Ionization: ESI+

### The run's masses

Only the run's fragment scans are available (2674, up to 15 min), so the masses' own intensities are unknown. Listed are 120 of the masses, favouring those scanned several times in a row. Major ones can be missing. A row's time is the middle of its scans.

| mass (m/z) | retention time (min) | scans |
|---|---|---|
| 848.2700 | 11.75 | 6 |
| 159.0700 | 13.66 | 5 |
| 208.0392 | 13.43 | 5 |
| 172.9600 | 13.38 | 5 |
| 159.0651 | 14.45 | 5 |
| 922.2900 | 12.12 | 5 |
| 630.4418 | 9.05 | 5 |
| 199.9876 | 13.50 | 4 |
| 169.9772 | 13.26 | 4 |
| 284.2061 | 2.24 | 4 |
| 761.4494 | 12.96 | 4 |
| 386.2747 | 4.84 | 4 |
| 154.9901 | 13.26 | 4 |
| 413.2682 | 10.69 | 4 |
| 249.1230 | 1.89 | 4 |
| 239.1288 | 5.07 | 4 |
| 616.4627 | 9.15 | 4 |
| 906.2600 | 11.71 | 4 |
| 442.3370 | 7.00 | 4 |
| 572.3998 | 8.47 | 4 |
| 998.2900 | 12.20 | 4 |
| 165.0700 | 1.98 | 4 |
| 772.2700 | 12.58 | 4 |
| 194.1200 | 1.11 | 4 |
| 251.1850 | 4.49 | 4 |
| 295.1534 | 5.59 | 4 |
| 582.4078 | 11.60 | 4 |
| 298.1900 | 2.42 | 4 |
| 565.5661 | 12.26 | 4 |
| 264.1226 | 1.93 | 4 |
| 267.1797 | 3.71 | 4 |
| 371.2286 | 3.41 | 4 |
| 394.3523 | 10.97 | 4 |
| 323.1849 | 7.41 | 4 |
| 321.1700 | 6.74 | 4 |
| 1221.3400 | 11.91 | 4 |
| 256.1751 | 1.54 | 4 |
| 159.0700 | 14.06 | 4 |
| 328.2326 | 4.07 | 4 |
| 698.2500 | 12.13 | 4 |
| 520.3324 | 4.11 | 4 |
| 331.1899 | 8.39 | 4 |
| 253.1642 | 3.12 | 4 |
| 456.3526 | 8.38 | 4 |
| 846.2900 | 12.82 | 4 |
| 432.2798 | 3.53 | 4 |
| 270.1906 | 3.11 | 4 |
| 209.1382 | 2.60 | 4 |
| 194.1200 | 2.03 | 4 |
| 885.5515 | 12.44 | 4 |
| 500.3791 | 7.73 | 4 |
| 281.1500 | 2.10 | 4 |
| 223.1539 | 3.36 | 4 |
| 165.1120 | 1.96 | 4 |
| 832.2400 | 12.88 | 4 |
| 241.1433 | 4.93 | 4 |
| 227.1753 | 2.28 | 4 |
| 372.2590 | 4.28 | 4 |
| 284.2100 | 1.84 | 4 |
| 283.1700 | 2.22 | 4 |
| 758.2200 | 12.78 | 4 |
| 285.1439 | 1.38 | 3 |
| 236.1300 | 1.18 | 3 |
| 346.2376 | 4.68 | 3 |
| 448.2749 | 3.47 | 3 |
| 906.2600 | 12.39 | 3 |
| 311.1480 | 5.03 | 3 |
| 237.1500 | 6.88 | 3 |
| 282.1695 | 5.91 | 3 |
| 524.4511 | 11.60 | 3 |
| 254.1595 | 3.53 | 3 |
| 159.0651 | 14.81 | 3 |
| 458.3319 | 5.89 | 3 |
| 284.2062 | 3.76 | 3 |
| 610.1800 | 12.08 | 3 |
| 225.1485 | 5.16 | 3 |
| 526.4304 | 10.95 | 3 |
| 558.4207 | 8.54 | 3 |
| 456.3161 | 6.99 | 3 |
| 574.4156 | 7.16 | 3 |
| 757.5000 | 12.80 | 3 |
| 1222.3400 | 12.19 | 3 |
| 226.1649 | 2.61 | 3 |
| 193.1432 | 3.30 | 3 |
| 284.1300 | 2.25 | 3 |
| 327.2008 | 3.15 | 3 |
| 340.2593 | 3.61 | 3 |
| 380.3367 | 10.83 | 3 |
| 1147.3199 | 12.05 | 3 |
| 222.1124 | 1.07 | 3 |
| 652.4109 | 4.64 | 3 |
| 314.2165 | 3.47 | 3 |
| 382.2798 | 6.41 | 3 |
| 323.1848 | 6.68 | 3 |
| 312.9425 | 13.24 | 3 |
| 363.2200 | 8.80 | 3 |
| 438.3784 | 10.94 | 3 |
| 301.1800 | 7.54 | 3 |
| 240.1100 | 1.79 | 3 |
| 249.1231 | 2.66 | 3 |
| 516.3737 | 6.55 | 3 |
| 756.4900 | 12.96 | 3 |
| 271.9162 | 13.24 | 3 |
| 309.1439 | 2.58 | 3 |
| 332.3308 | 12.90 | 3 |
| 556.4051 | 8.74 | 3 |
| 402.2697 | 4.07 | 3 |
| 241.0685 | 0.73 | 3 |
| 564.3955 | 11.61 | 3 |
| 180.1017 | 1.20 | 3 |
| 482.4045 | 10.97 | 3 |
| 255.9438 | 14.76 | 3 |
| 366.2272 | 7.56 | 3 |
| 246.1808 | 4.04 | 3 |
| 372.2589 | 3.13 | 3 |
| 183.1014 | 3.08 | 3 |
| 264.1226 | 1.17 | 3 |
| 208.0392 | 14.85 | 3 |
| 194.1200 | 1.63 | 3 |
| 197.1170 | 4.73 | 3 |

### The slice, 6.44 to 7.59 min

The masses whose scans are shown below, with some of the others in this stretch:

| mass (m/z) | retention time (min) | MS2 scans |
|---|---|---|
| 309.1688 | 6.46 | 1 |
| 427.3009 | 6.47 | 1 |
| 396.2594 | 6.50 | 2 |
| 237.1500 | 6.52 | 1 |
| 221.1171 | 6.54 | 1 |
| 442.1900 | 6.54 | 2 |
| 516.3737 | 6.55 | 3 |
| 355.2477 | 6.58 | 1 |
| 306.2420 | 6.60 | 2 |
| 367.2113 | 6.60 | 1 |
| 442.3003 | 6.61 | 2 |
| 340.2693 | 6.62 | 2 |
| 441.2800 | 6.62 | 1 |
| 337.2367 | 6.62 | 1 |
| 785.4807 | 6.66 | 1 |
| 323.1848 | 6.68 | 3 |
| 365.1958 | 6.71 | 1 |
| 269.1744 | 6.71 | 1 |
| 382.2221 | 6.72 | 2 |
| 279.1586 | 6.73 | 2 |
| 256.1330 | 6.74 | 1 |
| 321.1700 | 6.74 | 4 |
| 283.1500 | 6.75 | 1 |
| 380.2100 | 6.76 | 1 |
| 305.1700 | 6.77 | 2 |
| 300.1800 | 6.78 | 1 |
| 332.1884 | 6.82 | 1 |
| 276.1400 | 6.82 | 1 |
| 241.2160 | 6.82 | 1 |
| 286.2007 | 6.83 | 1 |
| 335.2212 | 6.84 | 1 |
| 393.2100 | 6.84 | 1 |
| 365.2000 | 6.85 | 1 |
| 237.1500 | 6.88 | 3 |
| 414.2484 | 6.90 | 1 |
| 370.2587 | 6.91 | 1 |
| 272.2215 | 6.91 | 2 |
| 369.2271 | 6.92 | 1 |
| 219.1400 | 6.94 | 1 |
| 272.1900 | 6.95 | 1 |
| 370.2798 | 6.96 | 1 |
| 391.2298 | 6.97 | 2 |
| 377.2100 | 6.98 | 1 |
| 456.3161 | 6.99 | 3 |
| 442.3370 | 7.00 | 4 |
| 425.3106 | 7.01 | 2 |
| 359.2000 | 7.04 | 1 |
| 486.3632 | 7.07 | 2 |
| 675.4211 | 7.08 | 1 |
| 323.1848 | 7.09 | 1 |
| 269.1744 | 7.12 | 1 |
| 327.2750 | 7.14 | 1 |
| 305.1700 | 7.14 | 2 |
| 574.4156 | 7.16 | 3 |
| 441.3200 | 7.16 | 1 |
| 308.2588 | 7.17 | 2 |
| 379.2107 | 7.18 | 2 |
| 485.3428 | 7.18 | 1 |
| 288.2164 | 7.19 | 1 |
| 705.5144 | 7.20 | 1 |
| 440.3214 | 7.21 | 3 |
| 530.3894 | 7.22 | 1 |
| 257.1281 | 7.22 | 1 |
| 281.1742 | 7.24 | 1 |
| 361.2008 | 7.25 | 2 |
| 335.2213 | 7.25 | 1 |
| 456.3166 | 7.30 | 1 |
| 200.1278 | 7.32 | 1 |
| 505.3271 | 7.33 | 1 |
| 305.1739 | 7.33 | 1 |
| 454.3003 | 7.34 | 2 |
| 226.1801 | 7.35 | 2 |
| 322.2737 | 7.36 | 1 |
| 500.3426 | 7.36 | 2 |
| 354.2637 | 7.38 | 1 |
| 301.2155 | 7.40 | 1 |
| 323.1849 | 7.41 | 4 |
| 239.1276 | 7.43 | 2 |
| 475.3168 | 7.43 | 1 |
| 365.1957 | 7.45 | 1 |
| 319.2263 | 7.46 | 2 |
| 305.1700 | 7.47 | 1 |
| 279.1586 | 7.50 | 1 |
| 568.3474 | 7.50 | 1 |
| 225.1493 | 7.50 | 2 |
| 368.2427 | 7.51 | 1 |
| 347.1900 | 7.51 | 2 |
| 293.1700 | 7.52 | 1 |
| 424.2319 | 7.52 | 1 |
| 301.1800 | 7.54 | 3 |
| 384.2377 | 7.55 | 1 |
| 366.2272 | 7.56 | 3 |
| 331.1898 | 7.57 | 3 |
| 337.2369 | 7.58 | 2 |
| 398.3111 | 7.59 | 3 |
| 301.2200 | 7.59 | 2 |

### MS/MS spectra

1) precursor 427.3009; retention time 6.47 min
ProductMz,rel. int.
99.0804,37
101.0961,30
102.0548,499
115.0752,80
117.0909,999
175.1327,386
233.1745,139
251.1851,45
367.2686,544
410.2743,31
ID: Fragments with one fitting formula: 117.0909 C6H13O2+, 115.0752 C6H11O2+, 102.0548 C4H8NO2+. Tentative formulas, best first: C19H43N2O8+, score 0.20.

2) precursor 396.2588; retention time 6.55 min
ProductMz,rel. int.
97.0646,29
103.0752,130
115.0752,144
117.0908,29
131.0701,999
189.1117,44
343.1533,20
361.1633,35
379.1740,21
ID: Tentative composition C18H38NO8+.
Annotated peaks:
  m/z 189.1117 C9H17O4+
  m/z 131.0701 C6H11O3+
  m/z 115.0752 C6H11O2+
  m/z 103.0752 C5H11O2+

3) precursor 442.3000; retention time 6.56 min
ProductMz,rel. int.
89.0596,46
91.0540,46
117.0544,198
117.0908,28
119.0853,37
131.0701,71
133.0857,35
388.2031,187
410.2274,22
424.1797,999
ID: The ion is C20H44NO9+. A better scan would help confirm this. Some main peaks are unassigned, so the spectrum may be mixed.

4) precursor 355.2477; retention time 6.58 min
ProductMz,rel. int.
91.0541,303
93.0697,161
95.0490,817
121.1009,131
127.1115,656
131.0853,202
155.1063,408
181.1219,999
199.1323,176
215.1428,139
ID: Tentative composition C20H35O5+.
Annotated peaks:
  m/z 199.1323 C11H19O3+ loss of C9H16O2
  m/z 181.1219 C11H17O2+ loss of C9H18O3
  m/z 155.1063 C9H15O2+
  m/z 131.0853 C10H11+
  m/z 127.1115 C8H15O+
  m/z 95.0490 C6H7O+
  m/z 93.0697 C7H9+
  m/z 91.0541 C7H7+

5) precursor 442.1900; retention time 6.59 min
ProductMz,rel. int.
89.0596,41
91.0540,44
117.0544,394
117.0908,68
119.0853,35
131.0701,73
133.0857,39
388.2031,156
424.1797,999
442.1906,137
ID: Neutral losses: H2O to 424.1797. Fragments with one fitting formula: 131.0701 C6H11O3+, 117.0908 C6H13O2+, 117.0544 C5H9O3+.

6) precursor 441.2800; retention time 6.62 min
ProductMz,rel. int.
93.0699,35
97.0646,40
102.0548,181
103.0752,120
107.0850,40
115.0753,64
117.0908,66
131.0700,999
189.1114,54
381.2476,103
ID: Fragments with one fitting formula: 131.0700 C6H11O3+, 117.0908 C6H13O2+, 115.0753 C6H11O2+, 103.0752 C5H11O2+, 102.0548 C4H8NO2+. Tentative formulas, best first: C19H41N2O9+, score 0.26.

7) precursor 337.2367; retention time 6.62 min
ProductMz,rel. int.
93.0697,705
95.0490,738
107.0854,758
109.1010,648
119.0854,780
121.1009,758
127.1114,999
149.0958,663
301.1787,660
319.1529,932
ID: Ion C20H33O4+, likely [M+H]+ of C20H32O4; structure open.
Annotated peaks:
  m/z 149.0958 C10H13O+ loss of C10H20O3
  m/z 127.1114 C8H15O+
  m/z 119.0854 C9H11+
  m/z 109.1010 C8H13+
  m/z 107.0854 C8H11+
  m/z 95.0490 C6H7O+
  m/z 93.0697 C7H9+

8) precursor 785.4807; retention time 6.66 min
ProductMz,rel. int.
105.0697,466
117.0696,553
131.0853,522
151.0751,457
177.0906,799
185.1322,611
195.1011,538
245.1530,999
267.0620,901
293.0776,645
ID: Fragments with one fitting formula: 151.0751 C9H11O2+, 131.0853 C10H11+, 117.0696 C9H9+, 105.0697 C8H9+.

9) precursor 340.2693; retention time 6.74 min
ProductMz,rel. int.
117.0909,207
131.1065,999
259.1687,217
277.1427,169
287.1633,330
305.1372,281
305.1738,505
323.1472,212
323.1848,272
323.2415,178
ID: Ion C16H38NO6+, likely [M+NH4]+ of C16H34O6; structure open. Some main peaks are unassigned, so the spectrum may be mixed.

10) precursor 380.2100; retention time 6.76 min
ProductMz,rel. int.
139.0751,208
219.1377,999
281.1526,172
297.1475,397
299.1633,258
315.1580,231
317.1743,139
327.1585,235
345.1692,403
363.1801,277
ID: Fragments with one fitting formula: 139.0751 C8H11O2+.

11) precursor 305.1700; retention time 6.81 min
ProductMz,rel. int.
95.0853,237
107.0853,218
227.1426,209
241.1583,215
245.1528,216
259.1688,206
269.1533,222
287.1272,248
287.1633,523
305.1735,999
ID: Fragments with one fitting formula: 107.0853 C8H11+, 95.0853 C7H11+.

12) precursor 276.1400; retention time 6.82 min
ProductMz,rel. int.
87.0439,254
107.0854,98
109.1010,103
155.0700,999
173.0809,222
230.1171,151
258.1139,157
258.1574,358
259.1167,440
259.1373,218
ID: Fragments with one fitting formula: 109.1010 C8H13+, 107.0854 C8H11+.

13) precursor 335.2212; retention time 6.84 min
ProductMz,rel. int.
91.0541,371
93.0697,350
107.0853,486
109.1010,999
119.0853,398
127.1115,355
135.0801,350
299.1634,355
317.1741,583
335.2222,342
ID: Ion C20H31O4+, likely [M+H]+ of C20H30O4; structure open.
Annotated peaks:
  m/z 335.2222 precursor
  m/z 135.0801 C9H11O+
  m/z 127.1115 C8H15O+
  m/z 119.0853 C9H11+
  m/z 109.1010 C8H13+
  m/z 107.0853 C8H11+
  m/z 93.0697 C7H9+
  m/z 91.0541 C7H7+

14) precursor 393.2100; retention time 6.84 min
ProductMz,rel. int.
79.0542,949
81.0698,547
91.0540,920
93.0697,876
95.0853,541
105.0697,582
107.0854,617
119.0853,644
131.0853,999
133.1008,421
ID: Fragments with one fitting formula: 131.0853 C10H11+, 119.0853 C9H11+, 107.0854 C8H11+, 105.0697 C8H9+, 95.0853 C7H11+, 93.0697 C7H9+, 91.0540 C7H7+, 81.0698 C6H9+, 79.0542 C6H7+.

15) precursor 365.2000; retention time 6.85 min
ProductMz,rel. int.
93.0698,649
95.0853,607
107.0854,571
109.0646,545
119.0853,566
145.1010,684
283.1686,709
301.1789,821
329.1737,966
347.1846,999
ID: Probably not a sample metabolite as such: calcium adduct ion, CaC16H36NO3Cl+. A better scan would help confirm this.

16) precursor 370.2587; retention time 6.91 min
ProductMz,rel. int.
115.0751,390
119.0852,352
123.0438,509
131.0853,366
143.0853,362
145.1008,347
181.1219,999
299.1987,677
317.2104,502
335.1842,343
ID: Ion C20H36NO5+, likely [M+NH4]+ of C20H32O5; structure open.
Annotated peaks:
  m/z 317.2104 C20H29O3+ loss of 2 H2O + NH3
  m/z 181.1219 C11H17O2+ loss of C9H19NO3
  m/z 143.0853 C11H11+
  m/z 131.0853 C10H11+
  m/z 123.0438 C7H7O2+
  m/z 119.0852 C9H11+
  m/z 115.0751 C6H11O2+

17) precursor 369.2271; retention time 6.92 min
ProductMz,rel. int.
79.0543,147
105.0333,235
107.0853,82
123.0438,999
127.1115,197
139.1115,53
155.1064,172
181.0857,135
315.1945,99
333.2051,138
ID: Tentative composition C20H33O6+.
Annotated peaks:
  m/z 333.2051 C20H29O4+ loss of 2 H2O
  m/z 315.1945 C20H27O3+ loss of 3 H2O
  m/z 181.0857 C10H13O3+ loss of C10H20O3
  m/z 155.1064 C9H15O2+
  m/z 139.1115 C9H15O+
  m/z 127.1115 C8H15O+
  m/z 123.0438 C7H7O2+
  m/z 107.0853 C8H11+
  m/z 105.0333 C7H5O+
  m/z 79.0543 C6H7+

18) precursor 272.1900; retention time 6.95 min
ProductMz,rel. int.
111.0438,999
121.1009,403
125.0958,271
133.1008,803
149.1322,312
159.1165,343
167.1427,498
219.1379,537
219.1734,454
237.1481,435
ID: Fragments with one fitting formula: 149.1322 C11H17+.

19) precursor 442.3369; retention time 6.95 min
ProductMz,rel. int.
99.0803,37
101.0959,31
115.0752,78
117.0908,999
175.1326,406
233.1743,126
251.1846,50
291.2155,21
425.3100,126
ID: [M+NH4]+ of C21H44O8, probably PPG (7), CC(O)COC(C)COC(C)COC(C)COC(C)COC(C)COC(C)CO. Class: Organooxygen compounds.
Annotated peaks:
  m/z 425.3100 C21H45O8+ loss of NH3
  m/z 251.1846 C12H27O5+ loss of C9H21NO3
  m/z 233.1743 C12H25O4+
  m/z 175.1326 C9H19O3+
  m/z 117.0908 C6H13O2+
  m/z 115.0752 C6H11O2+
Ranked candidates for C21H44O8 [M+NH4]+:
  PPG (7), CC(O)COC(C)COC(C)COC(C)COC(C)COC(C)COC(C)CO: 0.76
  CC(O)COCC(C)OCC(C)OCC(C)OCC(C)OCC(C)OCC(C)O: 0.04
  something else: 0.20

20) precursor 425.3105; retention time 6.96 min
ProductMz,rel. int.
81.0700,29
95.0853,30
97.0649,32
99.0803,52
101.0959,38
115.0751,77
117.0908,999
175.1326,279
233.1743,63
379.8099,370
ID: Elutes with scan 19, and the two masses fit one molecule, C21H44O8, as [M+NH4]+ there and [M+H]+ here. [M+H]+ of C21H44O8; probably PPG (7), CC(O)COC(C)COC(C)COC(C)COC(C)COC(C)COC(C)CO or a near isomer.
Annotated peaks:
  m/z 233.1743 C12H25O4+ loss of C9H20O4
  m/z 175.1326 C9H19O3+
  m/z 117.0908 C6H13O2+
  m/z 115.0751 C6H11O2+
  m/z 99.0803 C6H11O+
Ranked candidates for C21H44O8 [M+H]+:
  PPG (7), CC(O)COC(C)COC(C)COC(C)COC(C)COC(C)COC(C)CO: 0.40
  OCCCOCCCOCCCOCCCOCCCOCCCOCCCO: 0.04
  something else: 0.56

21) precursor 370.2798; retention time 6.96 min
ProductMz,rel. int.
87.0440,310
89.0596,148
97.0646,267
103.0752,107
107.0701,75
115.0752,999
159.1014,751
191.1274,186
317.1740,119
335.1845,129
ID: Tentative composition C17H40NO7+.
Annotated peaks:
  m/z 191.1274 C9H19O4+
  m/z 159.1014 C8H15O3+
  m/z 115.0752 C6H11O2+
  m/z 107.0701 C4H11O3+
  m/z 103.0752 C5H11O2+
  m/z 97.0646 C6H9O+
  m/z 89.0596 C4H9O2+
  m/z 87.0440 C4H7O2+

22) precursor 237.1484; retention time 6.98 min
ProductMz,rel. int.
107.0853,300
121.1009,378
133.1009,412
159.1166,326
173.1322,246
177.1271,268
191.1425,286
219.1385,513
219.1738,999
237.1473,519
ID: The ion is C14H21O3+.
Annotated peaks:
  m/z 237.1473 precursor
  m/z 219.1385 C14H19O2+ loss of H2O
  m/z 191.1425 C13H19O+ loss of CH2O2
  m/z 177.1271 C12H17O+ loss of C2H4O2
  m/z 173.1322 C13H17+ loss of CH2O2 + H2O
  m/z 107.0853 C8H11+ loss of C6H10O3

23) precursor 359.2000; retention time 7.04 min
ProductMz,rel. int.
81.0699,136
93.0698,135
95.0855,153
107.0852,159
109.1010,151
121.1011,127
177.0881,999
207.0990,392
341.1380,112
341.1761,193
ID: Fragments with one fitting formula: 109.1010 C8H13+, 107.0852 C8H11+, 95.0855 C7H11+, 93.0698 C7H9+, 81.0699 C6H9+.

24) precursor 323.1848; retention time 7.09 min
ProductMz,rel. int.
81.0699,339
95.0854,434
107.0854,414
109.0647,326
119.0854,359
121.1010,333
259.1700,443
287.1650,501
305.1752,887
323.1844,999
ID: Ion C18H27O5+, likely [M+H]+ of C18H26O5; structure open.
Annotated peaks:
  m/z 323.1844 precursor
  m/z 305.1752 C18H25O4+ loss of H2O
  m/z 119.0854 C9H11+
  m/z 109.0647 C7H9O+
  m/z 107.0854 C8H11+
  m/z 95.0854 C7H11+
  m/z 81.0699 C6H9+

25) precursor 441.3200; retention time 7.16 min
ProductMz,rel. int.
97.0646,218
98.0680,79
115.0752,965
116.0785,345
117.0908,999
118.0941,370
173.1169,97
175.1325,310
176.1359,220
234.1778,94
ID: Fragments with one fitting formula: 173.1169 C9H17O3+, 117.0908 C6H13O2+, 115.0752 C6H11O2+, 97.0646 C6H9O+.

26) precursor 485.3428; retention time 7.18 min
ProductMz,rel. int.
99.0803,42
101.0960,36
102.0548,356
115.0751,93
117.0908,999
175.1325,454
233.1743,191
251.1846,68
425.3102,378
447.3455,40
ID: Tentative composition C22H49N2O9+.
Annotated peaks:
  m/z 425.3102 C21H45O8+ loss of CH4N2O
  m/z 251.1846 C12H27O5+
  m/z 233.1743 C12H25O4+
  m/z 175.1325 C9H19O3+
  m/z 117.0908 C6H13O2+
  m/z 115.0751 C6H11O2+
  m/z 102.0548 C4H8NO2+
  m/z 99.0803 C6H11O+

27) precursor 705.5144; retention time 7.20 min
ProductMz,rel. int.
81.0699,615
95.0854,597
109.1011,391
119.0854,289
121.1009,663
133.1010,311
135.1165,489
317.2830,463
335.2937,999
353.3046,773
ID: Tentative formulas, best first: C38H73O11+, score 0.82. Top candidate: [M+H]+ of C38H72O11. Assuming C38H73O11+: fragment formulas: 353.3046 C22H41O3+, 335.2937 C22H39O2+, 317.2830 C22H37O+, 135.1165 C10H15+, 119.0854 C9H11+, 109.1011 C8H13+, 95.0854 C7H11+, 81.0699 C6H9+.

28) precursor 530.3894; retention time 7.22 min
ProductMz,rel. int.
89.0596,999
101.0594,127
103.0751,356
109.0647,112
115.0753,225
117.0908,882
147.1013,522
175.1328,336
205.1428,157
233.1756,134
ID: Ion C25H56NO10+, likely [M+NH4]+ of C25H52O10; structure open.
Annotated peaks:
  m/z 205.1428 C10H21O4+
  m/z 175.1328 C9H19O3+
  m/z 147.1013 C7H15O3+
  m/z 117.0908 C6H13O2+
  m/z 115.0753 C6H11O2+
  m/z 109.0647 C7H9O+
  m/z 103.0751 C5H11O2+
  m/z 101.0594 C5H9O2+
  m/z 89.0596 C4H9O2+

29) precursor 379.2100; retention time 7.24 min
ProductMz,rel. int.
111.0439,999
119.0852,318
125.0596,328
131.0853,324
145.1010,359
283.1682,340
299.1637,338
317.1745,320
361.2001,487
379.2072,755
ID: Neutral losses: H2O to 361.2001. Tentative formulas, best first: C21H31O6+, score 0.89. Top candidate: [M+H]+ of C21H30O6. Assuming C21H31O6+: fragment formulas: 361.2001 C21H29O5+, 317.1745 C19H25O4+, 299.1637 C19H23O3+, 283.1682 C19H23O2+, 131.0853 C10H11+, 125.0596 C7H9O2+, 119.0852 C9H11+, 111.0439 C6H7O2+. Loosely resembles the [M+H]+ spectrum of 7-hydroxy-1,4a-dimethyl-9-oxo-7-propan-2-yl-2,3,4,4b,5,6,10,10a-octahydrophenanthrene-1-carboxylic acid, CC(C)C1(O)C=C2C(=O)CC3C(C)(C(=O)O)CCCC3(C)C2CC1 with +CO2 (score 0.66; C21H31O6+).

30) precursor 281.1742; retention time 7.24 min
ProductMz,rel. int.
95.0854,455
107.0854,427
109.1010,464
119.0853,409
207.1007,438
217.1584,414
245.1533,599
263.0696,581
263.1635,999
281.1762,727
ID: Neutral losses: H2O to 263.1635, 2 H2O to 245.1533, CH2O2 + H2O to 217.1584. Fragments with one fitting formula: 119.0853 C9H11+, 109.1010 C8H13+, 107.0854 C8H11+, 95.0854 C7H11+.

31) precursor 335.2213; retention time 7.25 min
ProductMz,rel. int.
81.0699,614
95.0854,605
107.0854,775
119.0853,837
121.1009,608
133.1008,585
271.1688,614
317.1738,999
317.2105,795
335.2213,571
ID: The ion is C20H31O4+.
Annotated peaks:
  m/z 335.2213 precursor
  m/z 317.2105 C20H29O3+ loss of H2O
  m/z 271.1688 C18H23O2+
  m/z 119.0853 C9H11+
  m/z 107.0854 C8H11+
  m/z 95.0854 C7H11+
  m/z 81.0699 C6H9+

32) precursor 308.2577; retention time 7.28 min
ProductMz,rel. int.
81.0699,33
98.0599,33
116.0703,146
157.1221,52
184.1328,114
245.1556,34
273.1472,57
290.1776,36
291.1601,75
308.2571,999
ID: Tentative composition C19H34NO2+. Another ion of the same compound would help confirm this.
Annotated peaks:
  m/z 308.2571 precursor
  m/z 184.1328 C10H18NO2+ loss of C9H16
  m/z 157.1221 C9H17O2+ loss of C10H17N
  m/z 116.0703 C5H10NO2+ loss of C14H24
  m/z 98.0599 C5H8NO+
  m/z 81.0699 C6H9+

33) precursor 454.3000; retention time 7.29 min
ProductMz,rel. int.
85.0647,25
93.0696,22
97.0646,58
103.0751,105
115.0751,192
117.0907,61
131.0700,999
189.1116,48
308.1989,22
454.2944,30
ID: Tentative formulas, best first: C21H44NO9+, score 0.63. Top candidate: [M+NH4]+ of C21H40O9. Assuming C21H44NO9+: fragment formulas: 189.1116 C9H17O4+, 131.0700 C6H11O3+, 117.0907 C6H13O2+, 115.0751 C6H11O2+, 103.0751 C5H11O2+, 97.0646 C6H9O+.

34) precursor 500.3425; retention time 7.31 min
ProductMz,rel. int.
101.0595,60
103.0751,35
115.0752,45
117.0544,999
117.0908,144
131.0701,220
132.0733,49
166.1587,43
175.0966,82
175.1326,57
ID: Ion C23H50NO10+, likely [M+NH4]+ of C23H46O10; structure open.
Annotated peaks:
  m/z 175.1326 C9H19O3+
  m/z 175.0966 C8H15O4+
  m/z 166.1587 C11H20N+
  m/z 131.0701 C6H11O3+
  m/z 117.0908 C6H13O2+
  m/z 117.0544 C5H9O3+
  m/z 115.0752 C6H11O2+
  m/z 101.0595 C5H9O2+
Ranked candidates for C23H46O10 [M+NH4]+:
  CC(O)COC(C)COC(C)COC(C)COC(C)COC(C)COC(C)COCC(=O)O (in silico): 0.12
  CC(CO)OCC(C)OCC(C)OCC(C)OCC(C)OCC(C)OCC(C)OCC(=O)O (in silico): 0.04
  CC(O)COC(C)COC(C)COC(C)COC(C)COC(C)COC(C)COC(=O)CO (in silico): 0.03
  something else: 0.81

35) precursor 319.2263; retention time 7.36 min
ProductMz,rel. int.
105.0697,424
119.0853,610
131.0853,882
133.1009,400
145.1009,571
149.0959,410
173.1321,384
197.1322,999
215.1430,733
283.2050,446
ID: The ion is C20H31O3+.
Annotated peaks:
  m/z 283.2050 C20H27O+ loss of 2 H2O
  m/z 215.1430 C15H19O+ loss of C5H12O2
  m/z 173.1321 C13H17+ loss of C7H14O3
  m/z 149.0959 C10H13O+ loss of C10H18O2
  m/z 131.0853 C10H11+ loss of C10H20O3
  m/z 119.0853 C9H11+
  m/z 105.0697 C8H9+

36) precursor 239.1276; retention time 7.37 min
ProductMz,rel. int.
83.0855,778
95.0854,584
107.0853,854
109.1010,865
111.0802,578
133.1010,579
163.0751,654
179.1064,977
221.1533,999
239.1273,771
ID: The ion is C13H19O4+.
Annotated peaks:
  m/z 239.1273 precursor
  m/z 179.1064 C11H15O2+ loss of C2H4O2
  m/z 163.0751 C10H11O2+ loss of C3H8O2
  m/z 111.0802 C7H11O+ loss of C6H8O3
  m/z 109.1010 C8H13+ loss of C5H6O4
  m/z 107.0853 C8H11+ loss of C5H8O4
  m/z 95.0854 C7H11+ loss of C6H8O4
  m/z 83.0855 C6H11+ loss of C7H8O4

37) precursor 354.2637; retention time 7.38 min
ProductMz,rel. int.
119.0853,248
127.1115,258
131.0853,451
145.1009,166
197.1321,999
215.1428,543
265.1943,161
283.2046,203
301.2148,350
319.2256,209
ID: Tentative composition C20H36NO4+.
Annotated peaks:
  m/z 319.2256 C20H31O3+ loss of H2O + NH3
  m/z 301.2148 C20H29O2+ loss of 2 H2O + NH3
  m/z 283.2046 C20H27O+
  m/z 265.1943 C20H25+
  m/z 131.0853 C10H11+
  m/z 127.1115 C8H15O+
  m/z 119.0853 C9H11+

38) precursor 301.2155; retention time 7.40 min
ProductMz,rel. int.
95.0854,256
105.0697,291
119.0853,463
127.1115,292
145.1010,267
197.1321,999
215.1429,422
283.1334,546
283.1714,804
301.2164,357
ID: Tentative composition C20H29O2+.
Annotated peaks:
  m/z 301.2164 precursor
  m/z 215.1429 C15H19O+ loss of C5H10O
  m/z 197.1321 C15H17+ loss of C5H12O2
  m/z 127.1115 C8H15O+ loss of C12H14O
  m/z 119.0853 C9H11+ loss of C11H18O2
  m/z 105.0697 C8H9+ loss of C12H20O2
  m/z 95.0854 C7H11+

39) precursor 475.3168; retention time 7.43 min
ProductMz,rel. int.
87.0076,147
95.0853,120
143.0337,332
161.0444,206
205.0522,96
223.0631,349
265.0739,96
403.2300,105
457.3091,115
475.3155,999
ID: The ion is C27H43N2O5+. A better scan would help confirm this.
Annotated peaks:
  m/z 475.3155 precursor
  m/z 223.0631 C14H9NO2+•
  m/z 161.0444 C6H9O5+
  m/z 143.0337 C6H7O4+
  m/z 95.0853 C7H11+
  m/z 87.0076 C3H3O3+

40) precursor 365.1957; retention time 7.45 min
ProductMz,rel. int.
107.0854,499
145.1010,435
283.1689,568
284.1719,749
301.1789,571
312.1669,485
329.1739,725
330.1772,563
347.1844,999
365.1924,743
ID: Neutral losses: H2O to 347.1844, 2 H2O to 329.1739, CH2O2 + H2O to 301.1789. Fragments with one fitting formula: 107.0854 C8H11+.

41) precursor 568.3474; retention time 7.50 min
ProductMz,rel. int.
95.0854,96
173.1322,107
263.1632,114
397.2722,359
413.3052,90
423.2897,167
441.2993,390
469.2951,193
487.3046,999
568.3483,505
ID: Fragments with one fitting formula: 173.1322 C13H17+, 95.0854 C7H11+.

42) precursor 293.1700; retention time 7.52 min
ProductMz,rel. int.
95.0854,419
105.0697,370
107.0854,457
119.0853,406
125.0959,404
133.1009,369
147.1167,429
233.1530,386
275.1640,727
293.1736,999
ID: Fragments with one fitting formula: 147.1167 C11H15+, 125.0959 C8H13O+, 107.0854 C8H11+, 95.0854 C7H11+.

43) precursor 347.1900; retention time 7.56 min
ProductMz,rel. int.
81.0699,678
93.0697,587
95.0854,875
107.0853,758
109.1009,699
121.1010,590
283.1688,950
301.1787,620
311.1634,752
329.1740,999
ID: Probably not a sample metabolite as such: calcium adduct ion, CaC16H34NO2Cl+.

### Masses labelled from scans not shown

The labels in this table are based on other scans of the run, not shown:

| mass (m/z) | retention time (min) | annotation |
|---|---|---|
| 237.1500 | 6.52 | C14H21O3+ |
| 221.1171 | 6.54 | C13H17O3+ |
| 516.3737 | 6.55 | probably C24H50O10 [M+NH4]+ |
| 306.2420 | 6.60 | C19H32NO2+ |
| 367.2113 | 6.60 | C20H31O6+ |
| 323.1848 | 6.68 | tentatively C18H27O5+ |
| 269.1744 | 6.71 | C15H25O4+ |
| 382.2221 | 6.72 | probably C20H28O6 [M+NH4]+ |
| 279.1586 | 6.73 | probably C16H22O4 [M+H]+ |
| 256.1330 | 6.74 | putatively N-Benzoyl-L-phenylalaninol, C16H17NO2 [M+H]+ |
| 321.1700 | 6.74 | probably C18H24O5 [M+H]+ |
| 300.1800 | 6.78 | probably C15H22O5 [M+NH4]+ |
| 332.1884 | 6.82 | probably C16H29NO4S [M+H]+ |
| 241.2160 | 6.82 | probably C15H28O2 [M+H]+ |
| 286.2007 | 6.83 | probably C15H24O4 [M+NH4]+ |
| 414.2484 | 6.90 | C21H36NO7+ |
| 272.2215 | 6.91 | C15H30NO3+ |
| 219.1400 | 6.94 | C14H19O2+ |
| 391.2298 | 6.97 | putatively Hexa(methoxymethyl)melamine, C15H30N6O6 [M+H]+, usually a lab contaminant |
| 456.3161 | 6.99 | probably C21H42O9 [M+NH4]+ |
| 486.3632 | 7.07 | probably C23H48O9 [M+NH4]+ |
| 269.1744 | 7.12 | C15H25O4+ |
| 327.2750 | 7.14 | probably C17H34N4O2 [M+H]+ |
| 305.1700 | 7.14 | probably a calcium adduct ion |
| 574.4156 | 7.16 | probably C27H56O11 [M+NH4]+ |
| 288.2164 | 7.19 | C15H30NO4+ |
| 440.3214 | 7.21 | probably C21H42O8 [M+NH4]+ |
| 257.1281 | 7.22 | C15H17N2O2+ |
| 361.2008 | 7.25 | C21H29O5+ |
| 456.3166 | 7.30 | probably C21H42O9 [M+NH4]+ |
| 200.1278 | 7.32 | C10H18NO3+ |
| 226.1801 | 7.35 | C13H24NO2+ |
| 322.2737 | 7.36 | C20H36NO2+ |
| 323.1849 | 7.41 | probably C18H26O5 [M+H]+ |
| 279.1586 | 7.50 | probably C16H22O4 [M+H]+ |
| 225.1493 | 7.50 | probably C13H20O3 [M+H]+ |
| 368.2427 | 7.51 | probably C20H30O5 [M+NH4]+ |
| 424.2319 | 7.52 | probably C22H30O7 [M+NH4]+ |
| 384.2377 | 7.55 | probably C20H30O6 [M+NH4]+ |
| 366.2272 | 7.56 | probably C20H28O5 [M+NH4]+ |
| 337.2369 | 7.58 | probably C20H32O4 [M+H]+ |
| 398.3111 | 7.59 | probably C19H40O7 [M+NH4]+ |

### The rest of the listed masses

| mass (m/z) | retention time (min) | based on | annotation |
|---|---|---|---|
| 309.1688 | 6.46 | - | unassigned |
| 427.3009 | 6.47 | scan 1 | unassigned |
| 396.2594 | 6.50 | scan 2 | tentatively C18H38NO8+ |
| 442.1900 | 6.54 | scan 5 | unassigned |
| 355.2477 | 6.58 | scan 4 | tentatively C20H35O5+ |
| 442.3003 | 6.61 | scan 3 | probably C20H44NO9+ (the spectrum may be mixed) |
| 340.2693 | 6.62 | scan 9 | probably C16H34O6 [M+NH4]+ (the spectrum may be mixed) |
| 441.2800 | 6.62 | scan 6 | unassigned |
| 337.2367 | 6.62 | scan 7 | probably C20H32O4 [M+H]+ |
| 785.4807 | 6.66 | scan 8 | unassigned |
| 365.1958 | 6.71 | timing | probably [M+H]+ of the molecule that gives 382.2221 (C20H28O6) |
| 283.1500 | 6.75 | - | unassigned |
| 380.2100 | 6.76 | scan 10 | unassigned |
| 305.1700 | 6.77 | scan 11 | unassigned |
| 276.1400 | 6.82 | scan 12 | unassigned |
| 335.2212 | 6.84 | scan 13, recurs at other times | probably C20H30O4 [M+H]+ (perhaps background, or a peak's tail) |
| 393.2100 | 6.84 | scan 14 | unassigned |
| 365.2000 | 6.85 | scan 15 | probably a calcium adduct ion |
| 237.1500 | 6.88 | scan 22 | C14H21O3+ |
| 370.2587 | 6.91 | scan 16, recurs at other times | probably C20H32O5 [M+NH4]+ (perhaps background, or a peak's tail) |
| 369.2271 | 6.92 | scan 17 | tentatively C20H33O6+ |
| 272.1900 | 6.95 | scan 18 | unassigned |
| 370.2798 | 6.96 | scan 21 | tentatively C17H40NO7+ |
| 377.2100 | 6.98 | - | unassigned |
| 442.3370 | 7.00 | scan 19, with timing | probably [M+NH4]+ of the molecule that gives 425.3106 (likely PPG (7) or an isomer), usually a lab contaminant |
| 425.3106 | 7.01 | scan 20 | likely PPG (7) or an isomer, C21H44O8 [M+H]+, usually a lab contaminant |
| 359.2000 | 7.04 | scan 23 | unassigned |
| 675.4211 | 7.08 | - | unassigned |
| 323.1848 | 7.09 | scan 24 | probably C18H26O5 [M+H]+ |
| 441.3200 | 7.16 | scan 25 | unassigned |
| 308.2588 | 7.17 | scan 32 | tentatively C19H34NO2+ |
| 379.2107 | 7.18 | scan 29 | unassigned |
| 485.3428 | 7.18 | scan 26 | tentatively C22H49N2O9+ |
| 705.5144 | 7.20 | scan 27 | unassigned |
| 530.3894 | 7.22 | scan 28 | probably C25H52O10 [M+NH4]+ |
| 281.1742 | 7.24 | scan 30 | unassigned |
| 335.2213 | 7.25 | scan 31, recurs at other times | C20H31O4+ (perhaps background, or a peak's tail) |
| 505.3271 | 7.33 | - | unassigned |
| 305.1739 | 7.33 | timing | probably [M+H-H2O]+ of the molecule that gives 323.1849 (C18H26O5) |
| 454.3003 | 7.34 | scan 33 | unassigned |
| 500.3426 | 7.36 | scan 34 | probably C23H46O10 [M+NH4]+ |
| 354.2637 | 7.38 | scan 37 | tentatively C20H36NO4+ |
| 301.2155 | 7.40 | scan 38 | tentatively C20H29O2+ |
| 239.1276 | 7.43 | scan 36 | C13H19O4+ |
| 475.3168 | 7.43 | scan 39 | probably C27H43N2O5+ |
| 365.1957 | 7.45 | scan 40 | unassigned |
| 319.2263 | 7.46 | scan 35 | C20H31O3+ |
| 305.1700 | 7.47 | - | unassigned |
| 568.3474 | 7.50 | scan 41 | unassigned |
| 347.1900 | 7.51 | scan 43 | probably a calcium adduct ion |
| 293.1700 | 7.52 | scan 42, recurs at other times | unassigned (perhaps background, or a peak's tail) |
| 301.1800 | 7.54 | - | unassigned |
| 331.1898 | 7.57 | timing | probably [M+H-2H2O]+ of the molecule that gives 384.2377 (C20H30O6) |
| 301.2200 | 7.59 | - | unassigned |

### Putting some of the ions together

- At 6.72 min, 2 masses probably come from one molecule, C20H28O6: 382.2221 [M+NH4]+ and 365.1958 [M+H]+.
- At 7.01 min, 2 masses probably come from one molecule, likely PPG (7) or an isomer (C21H44O8), usually a lab contaminant: 425.3106 [M+H]+ and 442.3370 [M+NH4]+.
- At 7.41 min, 2 masses probably come from one molecule, C18H26O5: 323.1849 [M+H]+ and 305.1739 [M+H-H2O]+.
- At 7.55 min, 2 masses probably come from one molecule, C20H30O6: 384.2377 [M+NH4]+ and 331.1898 [M+H-2H2O]+.